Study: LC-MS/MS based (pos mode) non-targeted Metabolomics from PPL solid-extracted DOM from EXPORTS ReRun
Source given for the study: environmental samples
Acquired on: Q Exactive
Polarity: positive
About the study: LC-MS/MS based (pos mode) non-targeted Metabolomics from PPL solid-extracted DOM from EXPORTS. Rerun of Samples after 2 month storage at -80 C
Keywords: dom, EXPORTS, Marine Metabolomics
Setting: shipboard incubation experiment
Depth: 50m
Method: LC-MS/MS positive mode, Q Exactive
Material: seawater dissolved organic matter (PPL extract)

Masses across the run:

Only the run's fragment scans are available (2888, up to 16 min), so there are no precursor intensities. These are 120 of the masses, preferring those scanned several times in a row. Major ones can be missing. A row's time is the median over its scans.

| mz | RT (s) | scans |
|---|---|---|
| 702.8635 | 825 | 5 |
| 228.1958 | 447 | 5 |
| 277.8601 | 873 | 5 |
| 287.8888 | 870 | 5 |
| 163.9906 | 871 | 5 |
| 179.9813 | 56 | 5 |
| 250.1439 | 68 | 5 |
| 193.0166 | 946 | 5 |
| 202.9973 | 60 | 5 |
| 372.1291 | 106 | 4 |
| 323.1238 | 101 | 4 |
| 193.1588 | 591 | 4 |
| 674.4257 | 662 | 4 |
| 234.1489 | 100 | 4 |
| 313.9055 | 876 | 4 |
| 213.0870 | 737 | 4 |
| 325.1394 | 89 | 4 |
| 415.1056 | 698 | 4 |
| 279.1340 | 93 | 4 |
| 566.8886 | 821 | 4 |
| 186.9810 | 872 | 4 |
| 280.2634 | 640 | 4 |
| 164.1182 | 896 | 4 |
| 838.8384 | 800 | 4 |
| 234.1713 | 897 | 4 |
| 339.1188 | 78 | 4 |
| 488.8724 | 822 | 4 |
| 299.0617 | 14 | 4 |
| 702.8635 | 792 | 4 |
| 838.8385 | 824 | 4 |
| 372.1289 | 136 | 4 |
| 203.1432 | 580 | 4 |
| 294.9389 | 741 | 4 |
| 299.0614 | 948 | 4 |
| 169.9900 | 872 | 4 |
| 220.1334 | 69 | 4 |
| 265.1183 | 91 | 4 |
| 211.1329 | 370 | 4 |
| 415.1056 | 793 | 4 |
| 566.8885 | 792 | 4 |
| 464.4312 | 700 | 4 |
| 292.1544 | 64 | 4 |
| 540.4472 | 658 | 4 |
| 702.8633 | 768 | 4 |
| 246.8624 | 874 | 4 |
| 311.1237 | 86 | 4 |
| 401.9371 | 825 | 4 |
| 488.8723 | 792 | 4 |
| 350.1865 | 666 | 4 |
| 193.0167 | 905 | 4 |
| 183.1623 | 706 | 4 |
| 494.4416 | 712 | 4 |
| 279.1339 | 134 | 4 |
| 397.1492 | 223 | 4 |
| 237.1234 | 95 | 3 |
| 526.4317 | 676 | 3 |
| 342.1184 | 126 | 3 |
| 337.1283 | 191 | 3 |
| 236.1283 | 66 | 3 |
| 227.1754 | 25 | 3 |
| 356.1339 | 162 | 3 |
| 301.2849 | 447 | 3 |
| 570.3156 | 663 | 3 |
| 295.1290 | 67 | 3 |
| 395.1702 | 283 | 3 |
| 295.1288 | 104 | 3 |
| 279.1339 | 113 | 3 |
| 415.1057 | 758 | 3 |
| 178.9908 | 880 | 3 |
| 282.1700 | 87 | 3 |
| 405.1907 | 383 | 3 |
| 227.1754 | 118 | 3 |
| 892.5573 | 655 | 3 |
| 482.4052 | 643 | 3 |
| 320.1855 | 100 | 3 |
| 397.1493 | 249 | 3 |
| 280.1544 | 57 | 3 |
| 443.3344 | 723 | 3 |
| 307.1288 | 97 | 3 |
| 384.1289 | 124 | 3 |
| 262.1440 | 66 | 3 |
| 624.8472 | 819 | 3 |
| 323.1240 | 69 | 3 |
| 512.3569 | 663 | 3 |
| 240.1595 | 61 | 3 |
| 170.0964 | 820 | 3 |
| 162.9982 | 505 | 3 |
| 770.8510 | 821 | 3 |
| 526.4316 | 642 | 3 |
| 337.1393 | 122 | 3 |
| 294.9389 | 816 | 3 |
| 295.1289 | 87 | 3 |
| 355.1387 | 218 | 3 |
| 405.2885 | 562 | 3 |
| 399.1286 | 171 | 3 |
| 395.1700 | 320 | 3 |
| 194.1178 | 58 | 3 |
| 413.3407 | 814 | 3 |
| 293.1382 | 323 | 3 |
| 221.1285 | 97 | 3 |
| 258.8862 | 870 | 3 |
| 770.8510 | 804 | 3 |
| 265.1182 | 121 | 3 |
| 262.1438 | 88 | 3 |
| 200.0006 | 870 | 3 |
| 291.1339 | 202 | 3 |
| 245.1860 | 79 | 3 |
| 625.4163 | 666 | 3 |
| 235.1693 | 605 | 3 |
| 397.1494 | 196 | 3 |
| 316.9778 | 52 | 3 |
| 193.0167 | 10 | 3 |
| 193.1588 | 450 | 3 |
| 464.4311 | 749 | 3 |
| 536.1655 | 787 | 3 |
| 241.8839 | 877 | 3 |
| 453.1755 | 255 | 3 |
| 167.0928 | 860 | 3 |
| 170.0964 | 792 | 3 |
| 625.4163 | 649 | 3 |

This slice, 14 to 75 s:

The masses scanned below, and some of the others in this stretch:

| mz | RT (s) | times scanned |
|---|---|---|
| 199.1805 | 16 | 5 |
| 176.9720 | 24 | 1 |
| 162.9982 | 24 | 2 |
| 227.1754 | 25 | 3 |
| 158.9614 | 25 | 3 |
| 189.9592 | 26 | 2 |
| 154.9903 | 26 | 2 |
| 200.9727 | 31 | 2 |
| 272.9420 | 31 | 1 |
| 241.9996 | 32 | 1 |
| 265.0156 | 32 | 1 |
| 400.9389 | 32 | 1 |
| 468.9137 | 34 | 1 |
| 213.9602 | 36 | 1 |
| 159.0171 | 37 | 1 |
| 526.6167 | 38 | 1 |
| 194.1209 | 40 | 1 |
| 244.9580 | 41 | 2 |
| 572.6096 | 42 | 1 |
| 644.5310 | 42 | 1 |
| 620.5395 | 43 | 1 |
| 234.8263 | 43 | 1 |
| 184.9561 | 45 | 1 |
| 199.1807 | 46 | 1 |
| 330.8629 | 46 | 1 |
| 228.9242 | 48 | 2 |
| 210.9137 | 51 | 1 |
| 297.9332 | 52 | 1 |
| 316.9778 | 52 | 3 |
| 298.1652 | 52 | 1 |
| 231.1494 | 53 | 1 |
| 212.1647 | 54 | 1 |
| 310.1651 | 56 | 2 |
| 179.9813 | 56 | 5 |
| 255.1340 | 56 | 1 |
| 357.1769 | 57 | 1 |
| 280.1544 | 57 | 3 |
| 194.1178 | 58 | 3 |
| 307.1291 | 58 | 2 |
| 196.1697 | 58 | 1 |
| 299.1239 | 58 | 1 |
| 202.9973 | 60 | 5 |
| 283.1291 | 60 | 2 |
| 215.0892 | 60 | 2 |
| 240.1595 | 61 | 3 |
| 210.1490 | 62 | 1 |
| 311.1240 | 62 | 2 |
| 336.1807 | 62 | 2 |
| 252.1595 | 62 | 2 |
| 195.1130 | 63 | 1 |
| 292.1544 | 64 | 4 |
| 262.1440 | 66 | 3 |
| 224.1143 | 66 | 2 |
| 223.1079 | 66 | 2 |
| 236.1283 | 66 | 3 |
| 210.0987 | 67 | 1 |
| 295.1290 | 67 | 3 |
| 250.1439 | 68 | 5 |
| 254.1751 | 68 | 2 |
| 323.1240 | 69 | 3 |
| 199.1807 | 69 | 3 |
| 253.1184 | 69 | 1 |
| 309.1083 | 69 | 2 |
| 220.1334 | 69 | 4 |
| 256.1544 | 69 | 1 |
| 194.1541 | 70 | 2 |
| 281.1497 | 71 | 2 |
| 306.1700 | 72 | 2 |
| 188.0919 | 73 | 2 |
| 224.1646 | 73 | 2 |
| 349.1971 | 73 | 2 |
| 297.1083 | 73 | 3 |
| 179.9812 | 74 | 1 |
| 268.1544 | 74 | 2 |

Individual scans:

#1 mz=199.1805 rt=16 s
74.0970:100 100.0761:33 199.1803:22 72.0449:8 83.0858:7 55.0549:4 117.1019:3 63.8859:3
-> Likely formula C11H22N2O ([M+H]+, ion C11H23N2O+). Likely class: Organic carbonic acids and derivatives.
Ranked candidates for C11H22N2O [M+H]+:
  3-cyclohexyl-1,1-diethylurea, CCN(CC)C(=O)NC1CCCCC1, p=0.20
  other, p=0.80
Peak formulas, by exact mass:
  m/z 199.1803 C11H23N2O+ (precursor)
  m/z 100.0761 C5H10NO+ loss of C6H13N
  m/z 83.0858 C6H11+
  m/z 74.0970 C4H12N+
  m/z 72.0449 C3H6NO+

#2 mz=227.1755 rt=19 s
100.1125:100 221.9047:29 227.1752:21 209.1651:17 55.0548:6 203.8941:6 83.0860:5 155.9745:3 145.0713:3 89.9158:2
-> Ion formula C12H23N2O2+; adduct and structure open.
Ranked candidates for C12H22N2O2 [M+H]+:
  1,8-diazacyclotetradecane-2,7-dione, O=C1CCCCC(=O)NCCCCCCN1, p=0.40
  other, p=0.60
Peak formulas, by exact mass:
  m/z 227.1752 C12H23N2O2+ (precursor)
  m/z 209.1651 C12H21N2O+ loss of H2O
  m/z 100.1125 C6H14N+
  m/z 83.0860 C6H11+
  m/z 55.0548 C4H7+

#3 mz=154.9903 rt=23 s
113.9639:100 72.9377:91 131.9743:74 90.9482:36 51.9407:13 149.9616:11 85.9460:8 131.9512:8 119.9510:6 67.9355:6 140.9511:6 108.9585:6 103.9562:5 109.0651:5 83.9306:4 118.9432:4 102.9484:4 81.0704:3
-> Likely inorganic or metal-containing ion.

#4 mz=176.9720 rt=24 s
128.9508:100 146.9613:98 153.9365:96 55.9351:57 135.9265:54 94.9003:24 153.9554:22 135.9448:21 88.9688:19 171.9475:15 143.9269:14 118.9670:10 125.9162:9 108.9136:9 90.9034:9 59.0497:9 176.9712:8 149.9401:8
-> Likely inorganic or metal-containing ion.

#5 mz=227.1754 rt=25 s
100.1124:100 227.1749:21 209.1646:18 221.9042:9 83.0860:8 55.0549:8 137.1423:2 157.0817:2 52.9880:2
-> Ion formula C12H23N2O2+; adduct and structure open.
Ranked candidates for C12H22N2O2 [M+H]+:
  1,8-diazacyclotetradecane-2,7-dione, O=C1CCCCC(=O)NCCCCCCN1, p=0.40
  other, p=0.60
Peak formulas, by exact mass:
  m/z 227.1749 C12H23N2O2+ (precursor)
  m/z 209.1646 C12H21N2O+ loss of H2O
  m/z 100.1124 C6H14N+
  m/z 83.0860 C6H11+
  m/z 55.0549 C4H7+

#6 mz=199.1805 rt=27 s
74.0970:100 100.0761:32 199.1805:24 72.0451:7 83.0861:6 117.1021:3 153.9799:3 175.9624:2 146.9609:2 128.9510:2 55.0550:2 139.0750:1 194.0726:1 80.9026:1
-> Likely formula C11H22N2O ([M+H]+, ion C11H23N2O+). Likely class: Organic carbonic acids and derivatives.
Ranked candidates for C11H22N2O [M+H]+:
  3-cyclohexyl-1,1-diethylurea, CCN(CC)C(=O)NC1CCCCC1, p=0.20
  other, p=0.80
Peak formulas, by exact mass:
  m/z 199.1805 C11H23N2O+ (precursor)
  m/z 100.0761 C5H10NO+ loss of C6H13N
  m/z 83.0861 C6H11+
  m/z 74.0970 C4H12N+
  m/z 72.0451 C3H6NO+

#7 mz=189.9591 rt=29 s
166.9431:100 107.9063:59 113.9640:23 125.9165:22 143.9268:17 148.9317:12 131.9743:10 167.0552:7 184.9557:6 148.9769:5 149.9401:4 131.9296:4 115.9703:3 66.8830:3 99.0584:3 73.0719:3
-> Likely inorganic or metal-containing ion.

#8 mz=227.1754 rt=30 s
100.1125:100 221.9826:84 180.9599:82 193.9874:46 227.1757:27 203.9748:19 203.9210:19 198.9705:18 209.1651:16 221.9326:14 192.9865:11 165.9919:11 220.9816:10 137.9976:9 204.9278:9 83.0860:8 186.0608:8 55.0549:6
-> Ion formula C12H23N2O2+; adduct and structure open. A better scan would help confirm this. Much of the strong signal is not assigned to this ion.

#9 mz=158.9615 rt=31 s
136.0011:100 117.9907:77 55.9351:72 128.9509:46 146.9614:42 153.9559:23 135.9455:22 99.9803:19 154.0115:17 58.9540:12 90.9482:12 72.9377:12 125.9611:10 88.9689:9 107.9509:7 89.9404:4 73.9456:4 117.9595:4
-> Likely salt cluster ion.

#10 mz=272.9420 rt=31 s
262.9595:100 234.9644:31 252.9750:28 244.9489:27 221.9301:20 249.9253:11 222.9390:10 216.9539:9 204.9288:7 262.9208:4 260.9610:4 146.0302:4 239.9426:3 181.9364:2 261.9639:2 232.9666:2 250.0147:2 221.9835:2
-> Likely inorganic or metal-containing ion.

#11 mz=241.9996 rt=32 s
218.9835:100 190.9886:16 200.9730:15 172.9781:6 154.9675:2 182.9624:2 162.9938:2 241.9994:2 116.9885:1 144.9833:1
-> Likely inorganic or metal-containing ion.

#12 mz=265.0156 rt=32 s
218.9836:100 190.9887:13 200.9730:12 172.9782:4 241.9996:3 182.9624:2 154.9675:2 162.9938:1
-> Likely metal adduct ion.

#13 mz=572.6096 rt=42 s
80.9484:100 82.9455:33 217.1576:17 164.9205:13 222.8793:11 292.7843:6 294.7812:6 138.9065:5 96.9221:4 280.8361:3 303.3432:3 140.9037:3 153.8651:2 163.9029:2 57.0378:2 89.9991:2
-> Likely inorganic or metal-containing ion.

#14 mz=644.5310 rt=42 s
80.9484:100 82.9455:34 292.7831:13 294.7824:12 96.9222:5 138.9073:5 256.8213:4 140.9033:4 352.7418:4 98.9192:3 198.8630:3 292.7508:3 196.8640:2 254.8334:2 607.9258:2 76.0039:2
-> Likely inorganic or metal-containing ion.

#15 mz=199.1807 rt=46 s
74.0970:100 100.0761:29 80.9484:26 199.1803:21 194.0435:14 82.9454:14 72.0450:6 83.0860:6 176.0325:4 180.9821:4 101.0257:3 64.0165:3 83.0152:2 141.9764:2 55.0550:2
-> Likely formula C11H22N2O ([M+H]+, ion C11H23N2O+). Likely class: Organic carbonic acids and derivatives.
Ranked candidates for C11H22N2O [M+H]+:
  3-cyclohexyl-1,1-diethylurea, CCN(CC)C(=O)NC1CCCCC1, p=0.16
  other, p=0.84
Peak formulas, by exact mass:
  m/z 199.1803 C11H23N2O+ (precursor)
  m/z 100.0761 C5H10NO+ loss of C6H13N
  m/z 83.0860 C6H11+
  m/z 74.0970 C4H12N+
  m/z 72.0450 C3H6NO+

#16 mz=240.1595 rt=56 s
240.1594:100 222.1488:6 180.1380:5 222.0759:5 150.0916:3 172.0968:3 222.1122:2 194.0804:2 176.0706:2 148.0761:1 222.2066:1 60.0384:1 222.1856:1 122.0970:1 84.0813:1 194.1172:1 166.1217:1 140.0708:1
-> Ion formula C13H22NO3+; adduct and structure open.
Peak formulas, by exact mass:
  m/z 240.1594 C13H22NO3+ (precursor)
  m/z 222.1488 C13H20NO2+ loss of H2O
  m/z 194.1172 C11H16NO2+ loss of C2H6O
  m/z 180.1380 C11H18NO+ loss of C2H4O2
  m/z 172.0968 C8H14NO3+ loss of C5H8
  m/z 150.0916 C9H12NO+ loss of C4H10O2
  m/z 140.0708 C7H10NO2+
  m/z 122.0970 C8H12N+
  m/z 84.0813 C5H10N+

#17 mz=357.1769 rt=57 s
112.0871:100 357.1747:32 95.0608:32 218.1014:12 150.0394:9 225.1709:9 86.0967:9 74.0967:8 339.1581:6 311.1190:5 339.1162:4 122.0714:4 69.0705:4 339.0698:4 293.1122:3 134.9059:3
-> Likely formula C15H24N4O6 ([M+H]+, ion C15H25N4O6+). Likely class: Carboxylic acids and derivatives.
Ranked candidates for C15H24N4O6 [M+H]+:
  CCC(C)C(NC(=O)C(O)C(O)C(=O)O)C(=O)NCCc1cnc[nH]1 (in silico), p=0.15
  other, p=0.85
Peak formulas, by exact mass:
  m/z 357.1747 C15H25N4O6+ (precursor)
  m/z 225.1709 C11H21N4O+
  m/z 150.0394 C4H8NO5+
  m/z 122.0714 C6H8N3+
  m/z 112.0871 C5H10N3+
  m/z 95.0608 C5H7N2+
  m/z 86.0967 C5H12N+
  m/z 74.0967 C4H12N+

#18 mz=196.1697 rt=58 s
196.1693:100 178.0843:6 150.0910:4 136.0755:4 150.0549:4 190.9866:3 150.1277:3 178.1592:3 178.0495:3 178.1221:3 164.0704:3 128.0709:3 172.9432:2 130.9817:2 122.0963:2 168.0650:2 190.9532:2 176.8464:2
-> Tentative composition C12H22NO+.

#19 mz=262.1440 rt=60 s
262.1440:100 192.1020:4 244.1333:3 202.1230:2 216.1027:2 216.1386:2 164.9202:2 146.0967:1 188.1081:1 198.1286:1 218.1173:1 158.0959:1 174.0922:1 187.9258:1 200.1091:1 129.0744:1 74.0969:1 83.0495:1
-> Ion formula C15H20NO3+; adduct and structure open.
Peak formulas, by exact mass:
  m/z 262.1440 C15H20NO3+ (precursor)
  m/z 244.1333 C15H18NO2+ loss of H2O
  m/z 218.1173 C13H16NO2+ loss of C2H4O
  m/z 216.1386 C14H18NO+ loss of CH2O2
  m/z 216.1027 C13H14NO2+ loss of C2H6O
  m/z 202.1230 C13H16NO+ loss of C2H4O2
  m/z 198.1286 C14H16N+ loss of CH2O2 + H2O
  m/z 192.1020 C11H14NO2+ loss of C4H6O
  m/z 188.1081 C12H14NO+ loss of C3H6O2
  m/z 174.0922 C11H12NO+ loss of C4H8O2
  m/z 146.0967 C10H12N+
  m/z 83.0495 C5H7O+
  m/z 74.0969 C4H12N+

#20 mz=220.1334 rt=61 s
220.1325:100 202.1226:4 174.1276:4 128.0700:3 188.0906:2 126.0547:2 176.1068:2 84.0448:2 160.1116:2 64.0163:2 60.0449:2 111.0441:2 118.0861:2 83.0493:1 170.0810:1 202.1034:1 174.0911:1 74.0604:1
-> Ion formula C13H18NO2+; adduct and structure open.
Peak formulas, by exact mass:
  m/z 220.1325 C13H18NO2+ (precursor)
  m/z 202.1226 C13H16NO+ loss of H2O
  m/z 176.1068 C11H14NO+ loss of C2H4O
  m/z 174.1276 C12H16N+ loss of CH2O2
  m/z 174.0911 C11H12NO+ loss of C2H6O
  m/z 126.0547 C6H8NO2+ loss of C7H10
  m/z 118.0861 C5H12NO2+
  m/z 111.0441 C6H7O2+
  m/z 84.0448 C4H6NO+
  m/z 83.0493 C5H7O+
  m/z 74.0604 C3H8NO+
  m/z 60.0449 C2H6NO+

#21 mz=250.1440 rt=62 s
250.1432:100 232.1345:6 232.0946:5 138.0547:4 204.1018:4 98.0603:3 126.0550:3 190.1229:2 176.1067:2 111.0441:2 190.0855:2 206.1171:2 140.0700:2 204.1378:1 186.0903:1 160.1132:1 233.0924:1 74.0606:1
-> Ion formula C14H20NO3+; adduct and structure open.
Peak formulas, by exact mass:
  m/z 250.1432 C14H20NO3+ (precursor)
  m/z 232.1345 C14H18NO2+ loss of H2O
  m/z 204.1018 C12H14NO2+ loss of C2H6O
  m/z 190.1229 C12H16NO+ loss of C2H4O2
  m/z 176.1067 C11H14NO+ loss of C3H6O2
  m/z 160.1132 C11H14N+ loss of C3H6O3
  m/z 138.0547 C7H8NO2+
  m/z 126.0550 C6H8NO2+
  m/z 111.0441 C6H7O2+
  m/z 98.0603 C5H8NO+
  m/z 74.0606 C3H8NO+

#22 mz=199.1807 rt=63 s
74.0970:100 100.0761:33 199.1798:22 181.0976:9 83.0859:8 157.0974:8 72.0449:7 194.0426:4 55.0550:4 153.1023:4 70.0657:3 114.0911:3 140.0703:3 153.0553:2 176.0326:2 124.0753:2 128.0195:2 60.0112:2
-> Likely formula C11H22N2O ([M+H]+, ion C11H23N2O+). Likely class: Organic carbonic acids and derivatives.
Ranked candidates for C11H22N2O [M+H]+:
  3-cyclohexyl-1,1-diethylurea, CCN(CC)C(=O)NC1CCCCC1, p=0.20
  other, p=0.80
Peak formulas, by exact mass:
  m/z 199.1798 C11H23N2O+ (precursor)
  m/z 100.0761 C5H10NO+ loss of C6H13N
  m/z 83.0859 C6H11+
  m/z 74.0970 C4H12N+
  m/z 72.0449 C3H6NO+

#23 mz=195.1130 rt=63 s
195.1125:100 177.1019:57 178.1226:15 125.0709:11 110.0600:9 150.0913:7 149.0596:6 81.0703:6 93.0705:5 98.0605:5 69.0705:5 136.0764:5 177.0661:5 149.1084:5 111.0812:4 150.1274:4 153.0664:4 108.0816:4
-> Ion formula C10H15N2O2+; adduct and structure open. A better scan would help confirm this.
Peak formulas, by exact mass:
  m/z 195.1125 C10H15N2O2+ (precursor)
  m/z 177.1019 C10H13N2O+ loss of H2O
  m/z 153.0664 C7H9N2O2+ loss of C3H6
  m/z 150.0913 C9H12NO+ loss of CH3NO
  m/z 149.1084 C9H13N2+ loss of CH2O2
  m/z 149.0596 C9H9O2+ loss of CH6N2
  m/z 136.0764 C8H10NO+ loss of C2H5NO
  m/z 125.0709 C6H9N2O+ loss of C4H6O
  m/z 111.0812 C7H11O+ loss of C3H4N2O
  m/z 110.0600 C6H8NO+ loss of C4H7NO
  m/z 108.0816 C7H10N+ loss of C3H5NO2
  m/z 98.0605 C5H8NO+ loss of C5H7NO
  m/z 93.0705 C7H9+
  m/z 81.0703 C6H9+
  m/z 69.0705 C5H9+

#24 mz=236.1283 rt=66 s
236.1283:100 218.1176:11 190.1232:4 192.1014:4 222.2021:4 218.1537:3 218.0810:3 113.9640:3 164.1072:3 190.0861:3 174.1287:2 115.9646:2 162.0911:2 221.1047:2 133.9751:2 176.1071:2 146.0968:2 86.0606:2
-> Ion formula C13H18NO3+; adduct and structure open.
Ranked candidates for C13H17NO3 [M+H]+:
  Virosine B, O=C1C=C2CC3C(O)CC2(O1)C1CCCCN31, p=0.14
  2-ethyl-6-(1-hydroxyethyl)-4-methyl-1,4-benzoxazin-3-one, CCC1Oc2ccc(C(C)O)cc2N(C)C1=O, p=0.06
  O=C1C=C2C(O)CC3CC2(O1)C1CCCCN31, p=0.05
  other, p=0.75
Peak formulas, by exact mass:
  m/z 236.1283 C13H18NO3+ (precursor)
  m/z 221.1047 C12H15NO3+•
  m/z 218.1176 C13H16NO2+ loss of H2O
  m/z 190.1232 C12H16NO+ loss of CH2O2
  m/z 190.0861 C11H12NO2+ loss of C2H6O
  m/z 176.1071 C11H14NO+ loss of C2H4O2
  m/z 174.1287 C12H16N+ loss of CH2O3
  m/z 164.1072 C10H14NO+ loss of C3H4O2
  m/z 162.0911 C10H12NO+ loss of C3H6O2
  m/z 146.0968 C10H12N+ loss of C3H6O3
  m/z 86.0606 C4H8NO+

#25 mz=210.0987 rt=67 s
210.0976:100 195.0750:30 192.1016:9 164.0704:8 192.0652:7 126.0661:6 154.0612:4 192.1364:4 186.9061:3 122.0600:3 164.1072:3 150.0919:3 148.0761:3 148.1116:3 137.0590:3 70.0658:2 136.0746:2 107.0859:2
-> Likely formula C8H11N5O2 ([M+H]+, ion C8H12N5O2+). Likely class: Imidazopyrimidines.
Ranked candidates for C8H11N5O2 [M+H]+:
  8-hydroxy-6-imino-1,3,9-trimethylpurin-2-one, Cn1c(=N)c2nc(O)n(C)c2n(C)c1=O, p=0.08
  2-amino-6-methoxy-7,9-dimethylpurin-8-one, COc1nc(N)nc2c1n(C)c(=O)n2C, p=0.06
  8-Aminocaffeine, Cn1c(=O)c2c(nc(N)n2C)n(C)c1=O, p=0.04
  Cn1c(=O)c2c(nc(O)n2C)n(C)c1=N (in silico), p=0.03
  other, p=0.79
Peak formulas, by exact mass:
  m/z 210.0976 C8H12N5O2+ (precursor)
  m/z 195.0750 C7H9N5O2+•
  m/z 192.0652 C8H8N4O2+•
  m/z 164.0704 C7H8N4O+•
  m/z 154.0612 C6H8N3O2+ loss of C2H4N2
  m/z 126.0661 C5H8N3O+ loss of C3H4N2O
  m/z 70.0658 C4H8N+

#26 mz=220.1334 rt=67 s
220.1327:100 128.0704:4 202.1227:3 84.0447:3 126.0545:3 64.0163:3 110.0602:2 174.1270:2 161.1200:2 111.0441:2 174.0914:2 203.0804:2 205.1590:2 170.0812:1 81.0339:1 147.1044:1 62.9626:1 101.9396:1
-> Ion formula C13H18NO2+; adduct and structure open.
Ranked candidates for C13H17NO2 [M+H]+:
  alminoprofen, C=C(C)CNc1ccc(C(C)C(=O)O)cc1, p=0.14
  other, p=0.86
Peak formulas, by exact mass:
  m/z 220.1327 C13H18NO2+ (precursor)
  m/z 202.1227 C13H16NO+ loss of H2O
  m/z 174.0914 C11H12NO+ loss of C2H6O
  m/z 161.1200 C11H15N+•
  m/z 147.1044 C10H13N+•
  m/z 128.0704 C6H10NO2+ loss of C7H8
  m/z 126.0545 C6H8NO2+ loss of C7H10
  m/z 111.0441 C6H7O2+
  m/z 110.0602 C6H8NO+
  m/z 84.0447 C4H6NO+
  m/z 81.0339 C5H5O+

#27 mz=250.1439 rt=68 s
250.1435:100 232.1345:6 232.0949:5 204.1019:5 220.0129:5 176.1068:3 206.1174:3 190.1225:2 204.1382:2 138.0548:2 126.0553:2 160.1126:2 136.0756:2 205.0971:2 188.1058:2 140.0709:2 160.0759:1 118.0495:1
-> Ion formula C14H20NO3+; adduct and structure open.
Peak formulas, by exact mass:
  m/z 250.1435 C14H20NO3+ (precursor)
  m/z 232.1345 C14H18NO2+ loss of H2O
  m/z 206.1174 C12H16NO2+ loss of C2H4O
  m/z 204.1382 C13H18NO+ loss of CH2O2
  m/z 204.1019 C12H14NO2+ loss of C2H6O
  m/z 190.1225 C12H16NO+ loss of C2H4O2
  m/z 176.1068 C11H14NO+ loss of C3H6O2
  m/z 160.1126 C11H14N+ loss of C3H6O3
  m/z 160.0759 C10H10NO+ loss of C4H10O2
  m/z 140.0709 C7H10NO2+
  m/z 138.0548 C7H8NO2+
  m/z 136.0756 C8H10NO+
  m/z 126.0553 C6H8NO2+
  m/z 118.0495 C4H8NO3+

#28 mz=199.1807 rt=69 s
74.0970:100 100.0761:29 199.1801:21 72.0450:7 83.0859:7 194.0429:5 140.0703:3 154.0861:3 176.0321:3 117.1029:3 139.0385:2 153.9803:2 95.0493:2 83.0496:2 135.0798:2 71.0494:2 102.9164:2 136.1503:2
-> Likely formula C11H22N2O ([M+H]+, ion C11H23N2O+). Likely class: Organic carbonic acids and derivatives.
Ranked candidates for C11H22N2O [M+H]+:
  3-cyclohexyl-1,1-diethylurea, CCN(CC)C(=O)NC1CCCCC1, p=0.20
  other, p=0.80
Peak formulas, by exact mass:
  m/z 199.1801 C11H23N2O+ (precursor)
  m/z 100.0761 C5H10NO+ loss of C6H13N
  m/z 83.0859 C6H11+
  m/z 74.0970 C4H12N+
  m/z 72.0450 C3H6NO+

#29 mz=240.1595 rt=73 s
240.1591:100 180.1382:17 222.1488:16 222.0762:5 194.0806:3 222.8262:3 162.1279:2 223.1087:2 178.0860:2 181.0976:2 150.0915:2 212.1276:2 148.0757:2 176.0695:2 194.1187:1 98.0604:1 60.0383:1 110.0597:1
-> Ion formula C13H22NO3+; adduct and structure open.
Peak formulas, by exact mass:
  m/z 240.1591 C13H22NO3+ (precursor)
  m/z 222.1488 C13H20NO2+ loss of H2O
  m/z 194.1187 C11H16NO2+ loss of C2H6O
  m/z 180.1382 C11H18NO+ loss of C2H4O2
  m/z 178.0860 C10H12NO2+
  m/z 162.1279 C11H16N+ loss of C2H6O3
  m/z 150.0915 C9H12NO+ loss of C4H10O2
  m/z 110.0597 C6H8NO+
  m/z 98.0604 C5H8NO+

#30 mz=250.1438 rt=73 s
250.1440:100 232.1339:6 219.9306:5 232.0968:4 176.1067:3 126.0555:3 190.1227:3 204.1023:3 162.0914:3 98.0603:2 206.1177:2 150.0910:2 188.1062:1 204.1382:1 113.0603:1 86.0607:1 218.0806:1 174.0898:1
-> Ion formula C14H20NO3+; adduct and structure open.
Peak formulas, by exact mass:
  m/z 250.1440 C14H20NO3+ (precursor)
  m/z 232.1339 C14H18NO2+ loss of H2O
  m/z 206.1177 C12H16NO2+ loss of C2H4O
  m/z 204.1382 C13H18NO+ loss of CH2O2
  m/z 204.1023 C12H14NO2+ loss of C2H6O
  m/z 190.1227 C12H16NO+ loss of C2H4O2
  m/z 176.1067 C11H14NO+ loss of C3H6O2
  m/z 162.0914 C10H12NO+ loss of C4H8O2
  m/z 150.0910 C9H12NO+
  m/z 126.0555 C6H8NO2+
  m/z 113.0603 C6H9O2+
  m/z 98.0603 C5H8NO+
  m/z 86.0607 C4H8NO+

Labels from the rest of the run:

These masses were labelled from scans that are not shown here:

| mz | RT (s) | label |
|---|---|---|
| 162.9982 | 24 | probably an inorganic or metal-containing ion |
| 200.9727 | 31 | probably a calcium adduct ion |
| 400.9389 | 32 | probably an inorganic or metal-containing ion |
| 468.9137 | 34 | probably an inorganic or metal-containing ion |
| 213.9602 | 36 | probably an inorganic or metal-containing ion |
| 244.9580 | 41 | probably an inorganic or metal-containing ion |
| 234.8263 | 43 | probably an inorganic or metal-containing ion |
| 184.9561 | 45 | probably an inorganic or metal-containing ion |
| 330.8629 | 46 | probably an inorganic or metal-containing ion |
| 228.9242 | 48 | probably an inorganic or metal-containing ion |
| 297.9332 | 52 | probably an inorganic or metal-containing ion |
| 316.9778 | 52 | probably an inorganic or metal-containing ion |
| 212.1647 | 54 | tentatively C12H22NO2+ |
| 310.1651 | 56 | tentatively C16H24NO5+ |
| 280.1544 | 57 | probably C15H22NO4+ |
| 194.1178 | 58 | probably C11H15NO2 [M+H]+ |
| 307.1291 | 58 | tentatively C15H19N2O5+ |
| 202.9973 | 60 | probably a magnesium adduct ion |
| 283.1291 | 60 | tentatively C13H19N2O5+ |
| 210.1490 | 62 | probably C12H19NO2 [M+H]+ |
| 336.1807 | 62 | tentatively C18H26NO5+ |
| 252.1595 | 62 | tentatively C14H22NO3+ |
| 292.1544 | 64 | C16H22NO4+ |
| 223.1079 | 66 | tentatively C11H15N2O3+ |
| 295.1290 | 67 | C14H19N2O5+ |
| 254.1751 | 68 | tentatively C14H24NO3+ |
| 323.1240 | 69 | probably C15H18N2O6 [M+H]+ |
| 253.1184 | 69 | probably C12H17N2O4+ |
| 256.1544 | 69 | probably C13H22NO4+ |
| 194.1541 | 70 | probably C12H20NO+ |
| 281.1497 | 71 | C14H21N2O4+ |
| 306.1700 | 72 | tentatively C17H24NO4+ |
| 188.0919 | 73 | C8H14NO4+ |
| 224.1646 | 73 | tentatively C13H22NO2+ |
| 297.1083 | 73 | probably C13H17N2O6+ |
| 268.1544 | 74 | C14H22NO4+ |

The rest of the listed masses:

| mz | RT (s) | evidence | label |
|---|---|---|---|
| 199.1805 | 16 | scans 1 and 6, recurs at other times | probably C11H22N2O [M+H]+ (perhaps background, or a peak's tail) |
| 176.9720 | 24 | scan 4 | probably an inorganic or metal-containing ion |
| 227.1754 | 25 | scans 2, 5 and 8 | C12H23N2O2+ |
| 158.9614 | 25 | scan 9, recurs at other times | probably a salt cluster ion (perhaps background, or a peak's tail) |
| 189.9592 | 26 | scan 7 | probably an inorganic or metal-containing ion |
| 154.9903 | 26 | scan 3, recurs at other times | probably an inorganic or metal-containing ion (perhaps background, or a peak's tail) |
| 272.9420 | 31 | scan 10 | probably an inorganic or metal-containing ion |
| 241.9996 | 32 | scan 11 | probably an inorganic or metal-containing ion |
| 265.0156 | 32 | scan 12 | probably a metal adduct ion |
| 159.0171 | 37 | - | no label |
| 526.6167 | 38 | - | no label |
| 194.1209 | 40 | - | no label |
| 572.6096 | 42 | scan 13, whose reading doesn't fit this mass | no label |
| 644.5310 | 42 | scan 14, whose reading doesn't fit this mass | no label |
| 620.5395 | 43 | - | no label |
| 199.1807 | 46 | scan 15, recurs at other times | probably C11H22N2O [M+H]+ (perhaps background, or a peak's tail) |
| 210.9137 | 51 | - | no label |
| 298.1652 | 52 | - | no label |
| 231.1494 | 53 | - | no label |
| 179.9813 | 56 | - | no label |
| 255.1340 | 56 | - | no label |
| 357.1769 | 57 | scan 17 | probably C15H24N4O6 [M+H]+ |
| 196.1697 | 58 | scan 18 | tentatively C12H22NO+ |
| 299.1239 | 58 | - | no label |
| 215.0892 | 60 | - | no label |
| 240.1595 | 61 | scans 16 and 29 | C13H22NO3+ |
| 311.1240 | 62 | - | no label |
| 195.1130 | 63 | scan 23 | probably C10H15N2O2+ |
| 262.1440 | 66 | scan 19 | C15H20NO3+ |
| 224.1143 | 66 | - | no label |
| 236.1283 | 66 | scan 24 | C13H18NO3+ |
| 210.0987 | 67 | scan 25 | probably C8H11N5O2 [M+H]+ |
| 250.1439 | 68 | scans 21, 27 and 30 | C14H20NO3+ |
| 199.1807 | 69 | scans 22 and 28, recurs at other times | probably C11H22N2O [M+H]+ (perhaps background, or a peak's tail) |
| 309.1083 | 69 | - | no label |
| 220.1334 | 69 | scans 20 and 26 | C13H18NO2+ |
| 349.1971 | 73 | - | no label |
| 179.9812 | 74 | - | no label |